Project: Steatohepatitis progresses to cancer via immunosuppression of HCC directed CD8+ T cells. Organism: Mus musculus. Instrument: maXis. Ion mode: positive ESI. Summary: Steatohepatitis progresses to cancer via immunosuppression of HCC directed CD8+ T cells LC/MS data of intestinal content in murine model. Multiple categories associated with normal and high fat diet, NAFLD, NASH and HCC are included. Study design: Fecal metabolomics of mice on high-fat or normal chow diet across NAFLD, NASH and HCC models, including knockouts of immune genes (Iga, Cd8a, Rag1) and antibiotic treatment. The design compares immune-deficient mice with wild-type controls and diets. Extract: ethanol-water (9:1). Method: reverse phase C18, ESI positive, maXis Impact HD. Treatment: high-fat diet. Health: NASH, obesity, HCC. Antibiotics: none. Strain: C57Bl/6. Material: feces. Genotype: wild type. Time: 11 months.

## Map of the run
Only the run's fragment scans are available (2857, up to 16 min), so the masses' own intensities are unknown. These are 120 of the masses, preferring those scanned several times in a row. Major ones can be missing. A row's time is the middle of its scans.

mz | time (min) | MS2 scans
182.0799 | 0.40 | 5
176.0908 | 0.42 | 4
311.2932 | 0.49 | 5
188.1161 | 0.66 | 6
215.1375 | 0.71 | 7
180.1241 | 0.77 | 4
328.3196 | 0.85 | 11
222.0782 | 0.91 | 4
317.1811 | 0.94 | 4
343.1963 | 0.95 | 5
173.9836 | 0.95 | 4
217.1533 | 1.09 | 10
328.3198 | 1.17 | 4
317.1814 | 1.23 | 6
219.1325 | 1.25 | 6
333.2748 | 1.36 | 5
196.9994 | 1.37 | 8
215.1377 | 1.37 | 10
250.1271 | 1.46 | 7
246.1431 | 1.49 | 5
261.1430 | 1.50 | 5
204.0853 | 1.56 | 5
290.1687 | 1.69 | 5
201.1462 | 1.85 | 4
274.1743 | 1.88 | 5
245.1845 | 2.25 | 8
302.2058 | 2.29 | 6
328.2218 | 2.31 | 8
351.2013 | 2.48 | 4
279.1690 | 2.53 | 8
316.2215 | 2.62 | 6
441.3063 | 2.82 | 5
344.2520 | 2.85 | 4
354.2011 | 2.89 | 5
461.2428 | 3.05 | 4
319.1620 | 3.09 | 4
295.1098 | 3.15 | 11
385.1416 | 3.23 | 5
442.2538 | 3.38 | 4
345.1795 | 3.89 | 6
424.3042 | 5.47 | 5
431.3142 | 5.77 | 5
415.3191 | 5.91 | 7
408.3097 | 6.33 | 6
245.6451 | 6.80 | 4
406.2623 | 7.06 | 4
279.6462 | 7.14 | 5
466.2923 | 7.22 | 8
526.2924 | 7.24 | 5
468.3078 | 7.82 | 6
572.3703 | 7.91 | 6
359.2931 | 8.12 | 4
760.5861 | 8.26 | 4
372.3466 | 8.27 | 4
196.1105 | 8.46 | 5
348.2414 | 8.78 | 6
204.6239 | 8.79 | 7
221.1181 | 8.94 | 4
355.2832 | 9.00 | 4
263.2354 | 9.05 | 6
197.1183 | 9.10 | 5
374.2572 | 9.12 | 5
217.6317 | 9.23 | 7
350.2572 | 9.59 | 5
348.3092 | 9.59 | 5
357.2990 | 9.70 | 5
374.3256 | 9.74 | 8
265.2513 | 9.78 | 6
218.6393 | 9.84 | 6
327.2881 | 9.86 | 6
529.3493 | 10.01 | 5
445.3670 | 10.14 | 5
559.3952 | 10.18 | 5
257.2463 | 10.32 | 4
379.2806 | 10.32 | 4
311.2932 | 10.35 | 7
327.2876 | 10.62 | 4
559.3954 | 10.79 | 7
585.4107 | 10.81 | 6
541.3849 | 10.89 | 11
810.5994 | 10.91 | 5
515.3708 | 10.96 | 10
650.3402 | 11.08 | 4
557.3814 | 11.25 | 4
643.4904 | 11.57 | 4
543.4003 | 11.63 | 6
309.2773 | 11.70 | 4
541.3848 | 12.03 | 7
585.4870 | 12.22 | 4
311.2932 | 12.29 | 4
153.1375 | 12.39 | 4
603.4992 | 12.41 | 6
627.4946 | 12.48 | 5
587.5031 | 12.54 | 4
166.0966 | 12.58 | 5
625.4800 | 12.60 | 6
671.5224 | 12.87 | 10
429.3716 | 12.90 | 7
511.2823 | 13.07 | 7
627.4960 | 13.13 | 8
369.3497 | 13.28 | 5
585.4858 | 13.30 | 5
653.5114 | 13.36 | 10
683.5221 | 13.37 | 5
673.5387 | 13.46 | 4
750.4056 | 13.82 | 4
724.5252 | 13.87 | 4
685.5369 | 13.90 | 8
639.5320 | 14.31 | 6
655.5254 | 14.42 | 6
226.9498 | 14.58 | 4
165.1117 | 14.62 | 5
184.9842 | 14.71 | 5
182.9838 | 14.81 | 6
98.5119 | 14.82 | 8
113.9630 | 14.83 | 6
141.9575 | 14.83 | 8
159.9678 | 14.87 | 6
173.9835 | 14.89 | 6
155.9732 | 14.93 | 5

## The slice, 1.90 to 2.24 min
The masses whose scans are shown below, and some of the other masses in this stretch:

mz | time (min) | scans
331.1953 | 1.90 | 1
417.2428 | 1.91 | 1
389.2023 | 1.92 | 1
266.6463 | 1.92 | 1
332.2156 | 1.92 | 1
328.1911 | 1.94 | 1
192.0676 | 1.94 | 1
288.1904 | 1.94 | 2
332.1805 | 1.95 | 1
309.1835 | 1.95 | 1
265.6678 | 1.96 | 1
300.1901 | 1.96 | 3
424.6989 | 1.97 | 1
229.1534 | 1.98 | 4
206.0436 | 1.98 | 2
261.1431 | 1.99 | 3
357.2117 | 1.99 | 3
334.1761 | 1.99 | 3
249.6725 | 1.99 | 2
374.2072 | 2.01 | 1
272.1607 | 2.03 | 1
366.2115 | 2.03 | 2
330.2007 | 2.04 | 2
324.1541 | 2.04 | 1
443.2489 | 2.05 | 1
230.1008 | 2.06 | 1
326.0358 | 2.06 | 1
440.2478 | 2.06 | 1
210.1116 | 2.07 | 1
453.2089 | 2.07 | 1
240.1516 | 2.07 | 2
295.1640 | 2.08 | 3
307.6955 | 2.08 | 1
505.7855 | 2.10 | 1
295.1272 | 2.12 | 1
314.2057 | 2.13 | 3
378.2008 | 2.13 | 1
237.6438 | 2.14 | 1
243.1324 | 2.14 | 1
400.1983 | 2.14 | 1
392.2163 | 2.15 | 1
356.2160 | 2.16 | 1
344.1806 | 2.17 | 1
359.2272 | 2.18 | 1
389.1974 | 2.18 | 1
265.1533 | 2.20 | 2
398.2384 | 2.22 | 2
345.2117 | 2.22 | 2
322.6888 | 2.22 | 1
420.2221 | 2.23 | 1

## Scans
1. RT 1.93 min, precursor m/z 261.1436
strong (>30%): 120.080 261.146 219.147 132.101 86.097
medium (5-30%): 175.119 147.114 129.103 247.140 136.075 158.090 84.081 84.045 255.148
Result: Ion C11H21N2O5+, likely [M+H]+ of C11H20N2O5; structure open. (p = 0.78).
Fragment ions:
84.045: C4H6NO+ (C7H15NO4 lost)
84.081: C5H10N+ (C6H11NO5 lost)
86.097: C5H12N+ (C6H9NO5 lost)
120.080: C8H10N+
129.103: C6H13N2O+ (C5H8O4 lost)
132.101: C6H14NO2+ (C5H7NO3 lost)
136.075: C8H10NO+
261.146: C11H21N2O5+ (precursor)

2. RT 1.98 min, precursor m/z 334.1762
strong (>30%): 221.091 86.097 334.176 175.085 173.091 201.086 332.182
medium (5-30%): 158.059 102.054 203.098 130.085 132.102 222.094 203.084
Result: Ion C17H24N3O4+, likely [M+H]+ of C17H23N3O4; structure open. This scan alone may not settle the call. (p = 0.75).
Fragment ions:
86.097: C5H12N+
102.054: C4H8NO2+
130.085: C6H12NO2+
132.102: C6H14NO2+
158.059: C10H8NO+ (C7H16N2O3 lost)
173.091: C7H13N2O3+ (C10H11NO lost)
175.085: C10H11N2O+ (C7H13NO3 lost)
201.086: C8H13N2O4+ (C9H11N lost)
203.084: C16H11+
221.091: C11H13N2O3+ (C6H11NO lost)
334.176: C17H24N3O4+ (precursor)

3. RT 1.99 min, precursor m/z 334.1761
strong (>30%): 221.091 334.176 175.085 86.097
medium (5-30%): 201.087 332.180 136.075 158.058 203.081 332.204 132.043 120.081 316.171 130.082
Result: Tentative composition C17H24N3O4+. This scan alone may not settle the call. (p = 0.78).
Fragment ions:
86.097: C5H12N+
120.081: C8H10N+
132.043: C8H6NO+
136.075: C8H10NO+ (C9H14N2O3 lost)
158.058: C10H8NO+ (C7H16N2O3 lost)
175.085: C10H11N2O+ (C7H13NO3 lost)
201.087: C8H13N2O4+ (C9H11N lost)
203.081: C11H11N2O2+ (C6H13NO2 lost)
221.091: C11H13N2O3+ (C6H11NO lost)
334.176: C17H24N3O4+ (precursor)

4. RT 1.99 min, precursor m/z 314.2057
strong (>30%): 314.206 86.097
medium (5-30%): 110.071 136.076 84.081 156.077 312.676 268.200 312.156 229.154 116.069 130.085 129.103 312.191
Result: Tentative composition C15H28N3O4+. (p = 0.54).
Fragment ions:
84.081: C5H10N+
86.097: C5H12N+
110.071: C5H8N3+
116.069: C5H10NO2+ (C10H18N2O2 lost)
129.103: C6H13N2O+ (C9H15NO3 lost)
130.085: C6H12NO2+ (C9H16N2O2 lost)
136.076: C8H10NO+ (C7H18N2O3 lost)
229.154: C11H21N2O3+ (C4H7NO lost)
268.200: C14H26N3O2+ (CH2O2 lost)
314.206: C15H28N3O4+ (precursor)

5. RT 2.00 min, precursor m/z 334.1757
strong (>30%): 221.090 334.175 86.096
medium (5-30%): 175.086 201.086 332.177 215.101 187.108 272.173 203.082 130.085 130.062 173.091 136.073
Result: Ranked ion formulas (unconfirmed): C17H24N3O4+ 0.66. Top candidate: [M+H]+ of C17H23N3O4. Under C17H24N3O4+: fragment formulas: 272.173 C16H22N3O+, 221.090 C11H13N2O3+, 215.101 C9H15N2O4+, 203.082 C11H11N2O2+, 201.086 C8H13N2O4+, 187.108 C8H15N2O3+, 175.086 C10H11N2O+, 173.091 C7H13N2O3+, 130.085 C6H12NO2+, 86.096 C5H12N+. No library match.

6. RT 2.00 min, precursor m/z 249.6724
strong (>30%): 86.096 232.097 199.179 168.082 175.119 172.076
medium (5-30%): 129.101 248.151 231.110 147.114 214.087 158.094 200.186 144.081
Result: Formula: undetermined. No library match.

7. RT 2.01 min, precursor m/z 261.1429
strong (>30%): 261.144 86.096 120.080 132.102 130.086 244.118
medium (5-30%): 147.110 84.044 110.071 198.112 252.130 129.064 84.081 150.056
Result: Tentatively gamma-Glutamylleucine, CC(C)CC(NC(=O)CCC(N)C(=O)O)C(=O)O or a related isomer (C11H20N2O5, [M+H]+). (p = 0.58).
Fragment ions:
84.044: C4H6NO+ (C7H15NO4 lost)
84.081: C5H10N+ (C6H11NO5 lost)
86.096: C5H12N+ (C6H9NO5 lost)
120.080: C8H10N+
129.064: C5H9N2O2+ (C6H12O3 lost)
130.086: C6H12NO2+ (C5H9NO3 lost)
132.102: C6H14NO2+ (C5H7NO3 lost)
198.112: C10H16NO3+ (CH5NO2 lost)
244.118: C11H18NO5+ (NH3 lost)
261.144: C11H21N2O5+ (precursor)

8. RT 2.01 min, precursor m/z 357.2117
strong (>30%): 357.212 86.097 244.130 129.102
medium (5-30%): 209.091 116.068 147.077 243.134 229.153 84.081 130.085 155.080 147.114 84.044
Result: Tentative composition C16H29N4O5+. (p = 0.59).
Fragment ions:
84.044: C4H6NO+
84.081: C5H10N+
86.097: C5H12N+
129.102: C6H13N2O+
130.085: C6H12NO2+
147.077: C5H11N2O3+
147.114: C6H15N2O2+
155.080: C7H11N2O2+
209.091: C10H13N2O3+ (C6H16N2O2 lost)
229.153: C11H21N2O3+ (C5H8N2O2 lost)
243.134: C11H19N2O4+ (C5H10N2O lost)
357.212: C16H29N4O5+ (precursor)

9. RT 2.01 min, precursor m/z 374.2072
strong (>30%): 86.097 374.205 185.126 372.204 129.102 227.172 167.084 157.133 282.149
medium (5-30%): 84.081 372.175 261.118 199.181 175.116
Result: Fragments with one fitting formula: 86.097 C5H12N+, 84.081 C5H10N+. Often a marker: 86.097 (leucine or isoleucine immonium), 84.081 (lysine or pipecolate immonium); isomers are possible. Formula: undetermined. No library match.

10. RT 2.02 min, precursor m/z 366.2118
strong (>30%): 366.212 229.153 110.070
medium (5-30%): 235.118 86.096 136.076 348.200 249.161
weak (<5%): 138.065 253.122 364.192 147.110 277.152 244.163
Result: Ion C17H28N5O4+, likely [M+H]+ of C17H27N5O4; structure open. (p = 0.94).
Fragment ions:
86.096: C5H12N+
110.070: C5H8N3+
136.076: C8H10NO+
138.065: C6H8N3O+
229.153: C11H21N2O3+ (C6H7N3O lost)
235.118: C11H15N4O2+ (C6H13NO2 lost)
244.163: C11H22N3O3+ (C6H6N2O lost)
249.161: C14H21N2O2+ (C3H7N3O2 lost)
277.152: C15H21N2O3+ (C2H7N3O lost)
348.200: C17H26N5O3+ (H2O lost)
366.212: C17H28N5O4+ (precursor)
Ranked candidates for C17H27N5O4 [M+H]+:
CC(C)CC(NC(=O)C1CCCN1C(=O)C(N)Cc1cnc[nH]1)C(=O)O 0.29
CCC(C)C(NC(=O)C1CCCN1C(=O)C(N)Cc1cnc[nH]1)C(=O)O 0.21
none of these 0.50

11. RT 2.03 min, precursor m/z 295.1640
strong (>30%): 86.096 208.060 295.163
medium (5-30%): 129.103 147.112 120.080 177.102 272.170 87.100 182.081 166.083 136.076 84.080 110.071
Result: Tentatively H-Leu-Tyr-OH, CC(C)CC(N)C(=O)NC(Cc1ccc(O)cc1)C(=O)O or a related isomer (C15H22N2O4, [M+H]+). (p = 0.65).
Fragment ions:
84.080: C5H10N+
86.096: C5H12N+
120.080: C8H10N+ (C7H13NO4 lost)
129.103: C6H13N2O+ (C9H10O3 lost)
136.076: C8H10NO+ (C7H13NO3 lost)
147.112: C6H15N2O2+ (C9H8O2 lost)
177.102: C10H13N2O+ (C5H10O3 lost)
182.081: C9H12NO3+ (C6H11NO lost)
208.060: C10H10NO4+ (C5H13N lost)
295.163: C15H23N2O4+ (precursor)
Ranked candidates for C15H22N2O4 [M+H]+:
H-Leu-Tyr-OH, CC(C)CC(N)C(=O)NC(Cc1ccc(O)cc1)C(=O)O 0.16
Ile-Tyr, CCC(C)C(N)C(=O)NC(Cc1ccc(O)cc1)C(=O)O 0.10
none of these 0.74

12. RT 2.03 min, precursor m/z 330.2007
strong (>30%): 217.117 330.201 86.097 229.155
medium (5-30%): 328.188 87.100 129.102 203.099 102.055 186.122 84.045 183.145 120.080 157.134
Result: Tentative composition C15H28N3O5+. (p = 0.77).
Fragment ions:
84.045: C4H6NO+
86.097: C5H12N+
102.055: C4H8NO2+
120.080: C8H10N+
129.102: C6H13N2O+
157.134: C8H17N2O+ (C7H11NO4 lost)
186.122: C8H16N3O2+ (C7H12O3 lost)
217.117: C9H17N2O4+ (C6H11NO lost)
229.155: C11H21N2O3+ (C4H7NO2 lost)
330.201: C15H28N3O5+ (precursor)
Ranked candidates for C15H27N3O5 [M+H]+:
Leu-Pro-Thr, CC(C)CC(N)C(=O)N1CCCC1C(=O)NC(C(=O)O)C(C)O 0.19
Ile-Pro-Thr, CCC(C)C(N)C(=O)N1CCCC1C(=O)NC(C(=O)O)C(C)O 0.15
none of these 0.66

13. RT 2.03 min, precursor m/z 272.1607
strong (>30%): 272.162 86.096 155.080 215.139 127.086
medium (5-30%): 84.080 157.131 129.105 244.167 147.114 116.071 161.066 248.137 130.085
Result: Ion C12H22N3O4+, likely [M+H]+ of C12H21N3O4; structure open. This scan alone may not settle the call. (p = 0.71).
Fragment ions:
84.080: C5H10N+ (C7H12N2O4 lost)
86.096: C5H12N+ (C7H10N2O4 lost)
116.071: C5H10NO2+ (C7H12N2O2 lost)
127.086: C6H11N2O+ (C6H11NO3 lost)
130.085: C6H12NO2+ (C6H10N2O2 lost)
147.114: C6H15N2O2+ (C6H7NO2 lost)
155.080: C7H11N2O2+ (C5H11NO2 lost)
157.131: C8H17N2O+ (C4H5NO3 lost)
215.139: C10H19N2O3+ (C2H3NO lost)
272.162: C12H22N3O4+ (precursor)

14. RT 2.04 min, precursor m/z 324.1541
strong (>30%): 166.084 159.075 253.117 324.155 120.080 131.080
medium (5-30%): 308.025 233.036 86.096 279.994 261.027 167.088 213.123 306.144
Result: Likely Ala-Ser-Phe, CC(N)C(=O)NC(CO)C(=O)NC(Cc1ccccc1)C(=O)O or a close isomer (C15H21N3O5, [M+H]+). (p = 0.72).
Fragment ions:
86.096: C5H12N+
120.080: C8H10N+
131.080: C5H11N2O2+ (C10H11NO3 lost)
159.075: C6H11N2O3+ (C9H11NO2 lost)
166.084: C9H12NO2+ (C6H10N2O3 lost)
213.123: C10H17N2O3+ (C5H5NO2 lost)
253.117: C12H17N2O4+ (C3H5NO lost)
306.144: C15H20N3O4+ (H2O lost)
324.155: C15H22N3O5+ (precursor)

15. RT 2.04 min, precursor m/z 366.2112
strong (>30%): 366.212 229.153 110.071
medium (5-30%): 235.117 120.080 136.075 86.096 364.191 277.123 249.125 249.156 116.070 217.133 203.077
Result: Ion C17H28N5O4+, likely [M+H]+ of C17H27N5O4; structure open. This scan alone may not settle the call. (p = 0.84).
Fragment ions:
86.096: C5H12N+
110.071: C5H8N3+
116.070: C5H10NO2+
120.080: C8H10N+
136.075: C8H10NO+
203.077: C6H11N4O4+ (C11H17N lost)
217.133: C13H17N2O+ (C4H11N3O3 lost)
229.153: C11H21N2O3+ (C6H7N3O lost)
235.117: C11H15N4O2+ (C6H13NO2 lost)
366.212: C17H28N5O4+ (precursor)
Ranked candidates for C17H27N5O4 [M+H]+:
CCC(C)C(NC(=O)C1CCCN1C(=O)C(N)Cc1cnc[nH]1)C(=O)O 0.06
CC(C)CC(NC(=O)C1CCCN1C(=O)C(N)Cc1cnc[nH]1)C(=O)O 0.04
none of these 0.90

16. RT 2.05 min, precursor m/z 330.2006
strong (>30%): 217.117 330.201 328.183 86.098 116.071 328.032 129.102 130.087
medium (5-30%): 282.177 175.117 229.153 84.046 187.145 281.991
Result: Ion C15H28N3O5+, likely [M+H]+ of C15H27N3O5; structure open. This scan alone may not settle the call. (p = 0.89).
Fragment ions:
86.098: C5H12N+
116.071: C5H10NO2+
129.102: C6H13N2O+
130.087: C6H12NO2+
187.145: C9H19N2O2+ (C6H9NO3 lost)
217.117: C9H17N2O4+ (C6H11NO lost)
229.153: C11H21N2O3+ (C4H7NO2 lost)
282.177: C14H24N3O3+ (CH4O2 lost)
330.201: C15H28N3O5+ (precursor)
Ranked candidates for C15H27N3O5 [M+H]+:
Thr-Ile-Pro, CCC(C)C(NC(=O)C(N)C(C)O)C(=O)N1CCCC1C(=O)O 0.06
Thr-Leu-Pro, CC(C)CC(NC(=O)C(N)C(C)O)C(=O)N1CCCC1C(=O)O 0.04
Ile-Thr-Pro, CCC(C)C(N)C(=O)NC(C(=O)N1CCCC1C(=O)O)C(C)O 0.04
Leu-Thr-Pro, CC(C)CC(N)C(=O)NC(C(=O)N1CCCC1C(=O)O)C(C)O 0.03
none of these 0.83

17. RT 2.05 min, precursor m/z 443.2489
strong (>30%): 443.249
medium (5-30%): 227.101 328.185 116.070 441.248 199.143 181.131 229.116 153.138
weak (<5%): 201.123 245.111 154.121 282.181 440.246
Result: Ion C20H35N4O7+, likely [M+H]+ of C20H34N4O7; structure open. (p = 0.80).
Fragment ions:
116.070: C5H10NO2+
153.138: C9H17N2+
181.131: C10H17N2O+
199.143: C10H19N2O2+
201.123: C9H17N2O3+
227.101: C10H15N2O4+
229.116: C10H17N2O4+
245.111: C10H17N2O5+ (C10H18N2O2 lost)
328.185: C15H26N3O5+ (C5H9NO2 lost)
443.249: C20H35N4O7+ (precursor)

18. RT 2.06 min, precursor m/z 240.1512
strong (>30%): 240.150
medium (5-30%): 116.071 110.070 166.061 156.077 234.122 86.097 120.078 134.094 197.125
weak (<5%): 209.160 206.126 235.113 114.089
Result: Fragments with one fitting formula: 86.097 C5H12N+. Often a marker: 86.097 (leucine or isoleucine immonium); isomers are possible. Formula: undetermined. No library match.

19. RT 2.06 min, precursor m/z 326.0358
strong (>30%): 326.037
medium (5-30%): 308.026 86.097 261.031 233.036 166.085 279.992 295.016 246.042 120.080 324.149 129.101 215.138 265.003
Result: Likely Urothion, CSc1c(C(O)CO)sc2nc3nc(N)[nH]c(=O)c3nc12 (C11H11N5O3S2, [M+H]+).

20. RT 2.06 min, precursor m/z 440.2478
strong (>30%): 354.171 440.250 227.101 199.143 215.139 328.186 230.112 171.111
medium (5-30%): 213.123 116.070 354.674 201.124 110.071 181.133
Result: Ion C20H34N5O6+, likely [M+H]+ of C20H33N5O6; structure open. This scan alone may not settle the call. (p = 0.77).
Fragment ions:
110.071: C5H8N3+
116.070: C5H10NO2+
181.133: C10H17N2O+
199.143: C10H19N2O2+
201.124: C9H17N2O3+
213.123: C10H17N2O3+
215.139: C10H19N2O3+
227.101: C10H15N2O4+
230.112: C9H16N3O4+
328.186: C15H26N3O5+ (C5H8N2O lost)
440.250: C20H34N5O6+ (precursor)

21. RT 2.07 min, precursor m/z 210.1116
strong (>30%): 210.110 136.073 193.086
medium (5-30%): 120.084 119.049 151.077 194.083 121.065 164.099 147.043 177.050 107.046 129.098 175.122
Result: The ion is C11H16NO3+.

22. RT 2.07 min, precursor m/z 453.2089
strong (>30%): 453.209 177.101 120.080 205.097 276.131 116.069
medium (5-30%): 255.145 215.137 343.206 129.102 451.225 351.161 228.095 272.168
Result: Mass differences fit C12H20O10 to 129.102. Fragments with one fitting formula: 116.069 C5H10NO2+. Formula: undetermined. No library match.

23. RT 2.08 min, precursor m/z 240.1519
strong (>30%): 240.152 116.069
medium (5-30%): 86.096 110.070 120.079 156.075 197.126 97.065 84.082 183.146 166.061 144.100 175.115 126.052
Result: Fragments with one fitting formula: 86.096 C5H12N+. Often a marker: 86.096 (leucine or isoleucine immonium); isomers are possible. Formula: undetermined. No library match.

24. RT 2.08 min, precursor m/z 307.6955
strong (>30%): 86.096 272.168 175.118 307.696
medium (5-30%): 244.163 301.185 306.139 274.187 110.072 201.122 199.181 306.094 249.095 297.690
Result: Fragments with one fitting formula: 86.096 C5H12N+. Often a marker: 86.096 (leucine or isoleucine immonium); isomers are possible. Formula: undetermined. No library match.

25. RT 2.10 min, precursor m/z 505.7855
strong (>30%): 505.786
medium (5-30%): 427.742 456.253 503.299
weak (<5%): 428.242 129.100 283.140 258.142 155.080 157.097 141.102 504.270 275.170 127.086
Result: Mass differences fit C6H6 to 427.742. Formula: undetermined. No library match.

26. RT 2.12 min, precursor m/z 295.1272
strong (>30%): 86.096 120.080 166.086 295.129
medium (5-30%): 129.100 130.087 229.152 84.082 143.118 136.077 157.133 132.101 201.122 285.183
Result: Ion C14H19N2O5+, likely [M+H]+ of C14H18N2O5; structure open. (p = 0.73).
Fragment ions:
84.082: C5H10N+
86.096: C5H12N+
120.080: C8H10N+ (C6H9NO5 lost)
129.100: C6H13N2O+ (C8H6O4 lost)
130.087: C6H12NO2+ (C8H7NO3 lost)
132.101: C6H14NO2+ (C8H5NO3 lost)
143.118: C7H15N2O+ (C7H4O4 lost)
166.086: C9H12NO2+ (C5H7NO3 lost)
295.129: C14H19N2O5+ (precursor)

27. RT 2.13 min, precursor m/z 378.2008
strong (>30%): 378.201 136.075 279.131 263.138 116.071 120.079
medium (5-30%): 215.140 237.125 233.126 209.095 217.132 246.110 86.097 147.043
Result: Ion C19H28N3O5+, likely [M+H]+ of C19H27N3O5; structure open. This scan alone may not settle the call. (p = 0.77).
Fragment ions:
86.097: C5H12N+
116.071: C5H10NO2+
120.079: C8H10N+
136.075: C8H10NO+
147.043: C9H7O2+
217.132: C13H17N2O+ (C6H11NO4 lost)
233.126: C13H17N2O2+ (C6H11NO3 lost)
263.138: C14H19N2O3+ (C5H9NO2 lost)
279.131: C14H19N2O4+ (C5H9NO lost)
378.201: C19H28N3O5+ (precursor)
Ranked candidates for C19H27N3O5 [M+H]+:
Val-Tyr-Pro, CC(C)C(N)C(=O)NC(Cc1ccc(O)cc1)C(=O)N1CCCC1C(=O)O 0.24
Tyr-Val-Pro, CC(C)C(NC(=O)C(N)Cc1ccc(O)cc1)C(=O)N1CCCC1C(=O)O 0.16
none of these 0.60

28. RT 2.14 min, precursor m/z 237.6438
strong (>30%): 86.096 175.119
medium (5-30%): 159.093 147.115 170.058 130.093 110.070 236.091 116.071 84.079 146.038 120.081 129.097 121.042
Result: Formula: undetermined. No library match.

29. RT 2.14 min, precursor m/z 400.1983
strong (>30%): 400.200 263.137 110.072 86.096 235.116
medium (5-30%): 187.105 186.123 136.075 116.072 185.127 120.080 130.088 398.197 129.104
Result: Tentative composition C20H26N5O4+. This scan alone may not settle the call. (p = 0.64).
Fragment ions:
86.096: C5H12N+
110.072: C5H8N3+
116.072: C5H10NO2+
120.080: C8H10N+
136.075: C8H10NO+
185.127: C9H17N2O2+
186.123: C8H16N3O2+
235.116: C11H15N4O2+ (C9H11NO2 lost)
263.137: C14H19N2O3+ (C6H7N3O lost)
400.200: C20H26N5O4+ (precursor)
Ranked candidates for C20H25N5O4 [M+H]+:
NC(Cc1cnc[nH]1)C(=O)N1CCCC1C(=O)NC(Cc1ccccc1)C(=O)O 0.17
O=C(O)C(Cc1ccccc1)NC(=O)C(Cc1cnc[nH]1)NC(=O)C1CCCN1 0.03
none of these 0.80

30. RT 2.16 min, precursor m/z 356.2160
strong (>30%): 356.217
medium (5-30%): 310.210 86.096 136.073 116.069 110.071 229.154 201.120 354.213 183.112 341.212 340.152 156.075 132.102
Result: Tentative composition C17H30N3O5+. This ion alone may not settle the call. (p = 0.58).
Fragment ions:
86.096: C5H12N+
110.071: C5H8N3+
116.069: C5H10NO2+
132.102: C6H14NO2+
156.075: C6H10N3O2+
183.112: C9H15N2O2+ (C8H15NO3 lost)
201.120: C9H17N2O3+ (C8H13NO2 lost)
229.154: C11H21N2O3+ (C6H9NO2 lost)
310.210: C16H28N3O3+ (CH2O2 lost)
356.217: C17H30N3O5+ (precursor)

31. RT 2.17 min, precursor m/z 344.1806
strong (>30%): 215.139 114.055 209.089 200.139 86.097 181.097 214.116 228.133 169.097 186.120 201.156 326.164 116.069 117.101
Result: Mass differences fit C5H7NO3 to 215.139. Fragments with one fitting formula: 117.101 C5H13N2O+, 116.069 C5H10NO2+, 114.055 C5H8NO2+, 86.097 C5H12N+. Often a marker: 86.097 (leucine or isoleucine immonium); isomers are possible. Ranked ion formulas (unconfirmed): C15H26N3O6+ 0.16. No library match.

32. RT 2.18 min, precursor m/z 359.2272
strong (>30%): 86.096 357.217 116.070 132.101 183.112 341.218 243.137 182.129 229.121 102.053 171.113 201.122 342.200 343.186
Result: Mass differences fit NH3 to 342.200, H2O to 341.218. Fragments with one fitting formula: 116.070 C5H10NO2+, 102.053 C4H8NO2+, 86.096 C5H12N+. Often a marker: 86.096 (leucine or isoleucine immonium); isomers are possible. Formula: undetermined. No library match.

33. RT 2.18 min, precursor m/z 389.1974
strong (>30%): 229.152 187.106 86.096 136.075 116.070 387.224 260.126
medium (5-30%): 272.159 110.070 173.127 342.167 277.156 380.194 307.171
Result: Tentative composition C16H29N4O7+. This scan alone may not settle the call. (p = 0.66).
Fragment ions:
86.096: C5H12N+
110.070: C5H8N3+
116.070: C5H10NO2+
136.075: C8H10NO+
173.127: C8H17N2O2+
187.106: C8H15N2O3+
229.152: C11H21N2O3+ (C5H8N2O4 lost)
272.159: C12H22N3O4+ (C4H7NO3 lost)
277.156: C15H21N2O3+
307.171: C14H27O7+ (C2H2N4 lost)
342.167: C15H24N3O6+ (CH5NO lost)

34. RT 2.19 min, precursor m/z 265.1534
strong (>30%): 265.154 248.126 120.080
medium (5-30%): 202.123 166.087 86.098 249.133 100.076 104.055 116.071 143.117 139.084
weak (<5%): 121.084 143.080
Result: Ion C14H21N2O3+, likely [M+H]+ of C14H20N2O3; structure open. (p = 0.87).
Fragment ions:
100.076: C5H10NO+ (C9H11NO2 lost)
116.071: C5H10NO2+ (C9H11NO lost)
120.080: C8H10N+ (C6H11NO3 lost)
143.080: C6H11N2O2+ (C8H10O lost)
143.117: C7H15N2O+ (C7H6O2 lost)
202.123: C13H16NO+ (CH5NO2 lost)
248.126: C14H18NO3+ (NH3 lost)
265.154: C14H21N2O3+ (precursor)
Ranked candidates for C14H20N2O3 [M+H]+:
2-(4-aminopentanoylamino)-3-phenylpropanoic acid, CC(N)CCC(=O)NC(Cc1ccccc1)C(=O)O 0.19
2-(5-aminopentanoylamino)-3-phenylpropanoic acid, NCCCCC(=O)NC(Cc1ccccc1)C(=O)O 0.16
none of these 0.65

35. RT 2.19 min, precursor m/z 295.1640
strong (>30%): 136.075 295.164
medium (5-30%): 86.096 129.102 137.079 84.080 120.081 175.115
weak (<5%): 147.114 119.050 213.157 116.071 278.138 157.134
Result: Tentatively H-Tyr-Ile-OH, CCC(C)C(NC(=O)C(N)Cc1ccc(O)cc1)C(=O)O or a related isomer (C15H22N2O4, [M+H]+). (p = 0.60).
Fragment ions:
84.080: C5H10N+
86.096: C5H12N+
116.071: C5H10NO2+ (C10H13NO2 lost)
119.050: C8H7O+ (C7H16N2O3 lost)
120.081: C8H10N+ (C7H13NO4 lost)
129.102: C6H13N2O+ (C9H10O3 lost)
136.075: C8H10NO+ (C7H13NO3 lost)
147.114: C6H15N2O2+ (C9H8O2 lost)
213.157: C11H21N2O2+ (C4H2O2 lost)
278.138: C15H20NO4+ (NH3 lost)
295.164: C15H23N2O4+ (precursor)
Ranked candidates for C15H22N2O4 [M+H]+:
H-Tyr-Ile-OH, CCC(C)C(NC(=O)C(N)Cc1ccc(O)cc1)C(=O)O 0.20
H-Tyr-Leu-OH, CC(C)CC(NC(=O)C(N)Cc1ccc(O)cc1)C(=O)O 0.09
none of these 0.71

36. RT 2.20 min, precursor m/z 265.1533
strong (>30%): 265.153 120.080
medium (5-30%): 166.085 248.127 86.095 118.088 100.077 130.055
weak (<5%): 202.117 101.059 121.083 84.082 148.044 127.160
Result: Tentative composition C14H21N2O3+. (p = 0.61).
Fragment ions:
84.082: C5H10N+ (C9H11NO3 lost)
86.095: C5H12N+ (C9H9NO3 lost)
101.059: C5H9O2+ (C9H12N2O lost)
120.080: C8H10N+ (C6H11NO3 lost)
166.085: C9H12NO2+ (C5H9NO lost)
248.127: C14H18NO3+ (NH3 lost)
265.153: C14H21N2O3+ (precursor)
Ranked candidates for C14H20N2O3 [M+H]+:
2-(4-aminopentanoylamino)-3-phenylpropanoic acid, CC(N)CCC(=O)NC(Cc1ccccc1)C(=O)O 0.31
2-(5-aminopentanoylamino)-3-phenylpropanoic acid, NCCCCC(=O)NC(Cc1ccccc1)C(=O)O 0.16
none of these 0.53

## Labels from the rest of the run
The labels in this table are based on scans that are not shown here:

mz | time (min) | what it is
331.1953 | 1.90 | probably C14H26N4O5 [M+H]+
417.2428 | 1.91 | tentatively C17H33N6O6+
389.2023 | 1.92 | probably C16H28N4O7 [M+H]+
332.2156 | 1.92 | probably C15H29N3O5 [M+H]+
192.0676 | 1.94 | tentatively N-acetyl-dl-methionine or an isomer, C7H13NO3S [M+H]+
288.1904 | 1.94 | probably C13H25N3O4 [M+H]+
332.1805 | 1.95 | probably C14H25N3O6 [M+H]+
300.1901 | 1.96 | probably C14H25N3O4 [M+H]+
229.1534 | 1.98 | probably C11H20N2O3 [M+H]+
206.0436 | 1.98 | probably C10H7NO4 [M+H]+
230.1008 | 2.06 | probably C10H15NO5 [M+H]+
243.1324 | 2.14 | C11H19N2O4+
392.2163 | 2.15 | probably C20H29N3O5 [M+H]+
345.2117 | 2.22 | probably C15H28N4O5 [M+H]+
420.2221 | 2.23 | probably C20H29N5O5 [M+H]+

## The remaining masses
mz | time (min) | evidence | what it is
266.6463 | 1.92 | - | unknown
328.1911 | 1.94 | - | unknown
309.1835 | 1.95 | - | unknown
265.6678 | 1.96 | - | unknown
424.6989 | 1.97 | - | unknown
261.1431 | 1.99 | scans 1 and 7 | tentatively gamma-Glutamylleucine or an isomer, C11H20N2O5 [M+H]+
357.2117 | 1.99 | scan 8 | tentatively C16H29N4O5+
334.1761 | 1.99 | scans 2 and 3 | probably C17H23N3O4 [M+H]+
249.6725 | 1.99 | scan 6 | unknown
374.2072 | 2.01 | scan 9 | unknown
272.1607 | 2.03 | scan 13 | probably C12H21N3O4 [M+H]+
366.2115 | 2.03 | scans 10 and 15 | probably C17H27N5O4 [M+H]+
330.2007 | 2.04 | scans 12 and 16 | probably C15H27N3O5 [M+H]+
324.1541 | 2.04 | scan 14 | likely Ala-Ser-Phe or an isomer, C15H21N3O5 [M+H]+
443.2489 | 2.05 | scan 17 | probably C20H34N4O7 [M+H]+
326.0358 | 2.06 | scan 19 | likely Urothion, C11H11N5O3S2 [M+H]+
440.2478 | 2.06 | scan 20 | probably C20H33N5O6 [M+H]+
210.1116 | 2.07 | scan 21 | probably C11H16NO3+
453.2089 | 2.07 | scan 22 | unknown
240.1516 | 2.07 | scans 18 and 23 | unknown
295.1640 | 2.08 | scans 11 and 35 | tentatively H-Leu-Tyr-OH or an isomer, C15H22N2O4 [M+H]+
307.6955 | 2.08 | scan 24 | unknown
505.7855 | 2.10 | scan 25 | unknown
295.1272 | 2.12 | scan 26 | probably C14H18N2O5 [M+H]+
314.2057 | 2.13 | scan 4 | tentatively C15H28N3O4+
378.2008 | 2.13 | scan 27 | probably C19H27N3O5 [M+H]+
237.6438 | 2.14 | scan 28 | unknown
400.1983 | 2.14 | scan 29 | tentatively C20H26N5O4+
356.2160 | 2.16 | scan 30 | tentatively C17H30N3O5+
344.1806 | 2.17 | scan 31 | unknown
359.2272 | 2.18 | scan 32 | unknown
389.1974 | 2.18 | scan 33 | tentatively C16H29N4O7+
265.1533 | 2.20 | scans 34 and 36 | probably C14H20N2O3 [M+H]+
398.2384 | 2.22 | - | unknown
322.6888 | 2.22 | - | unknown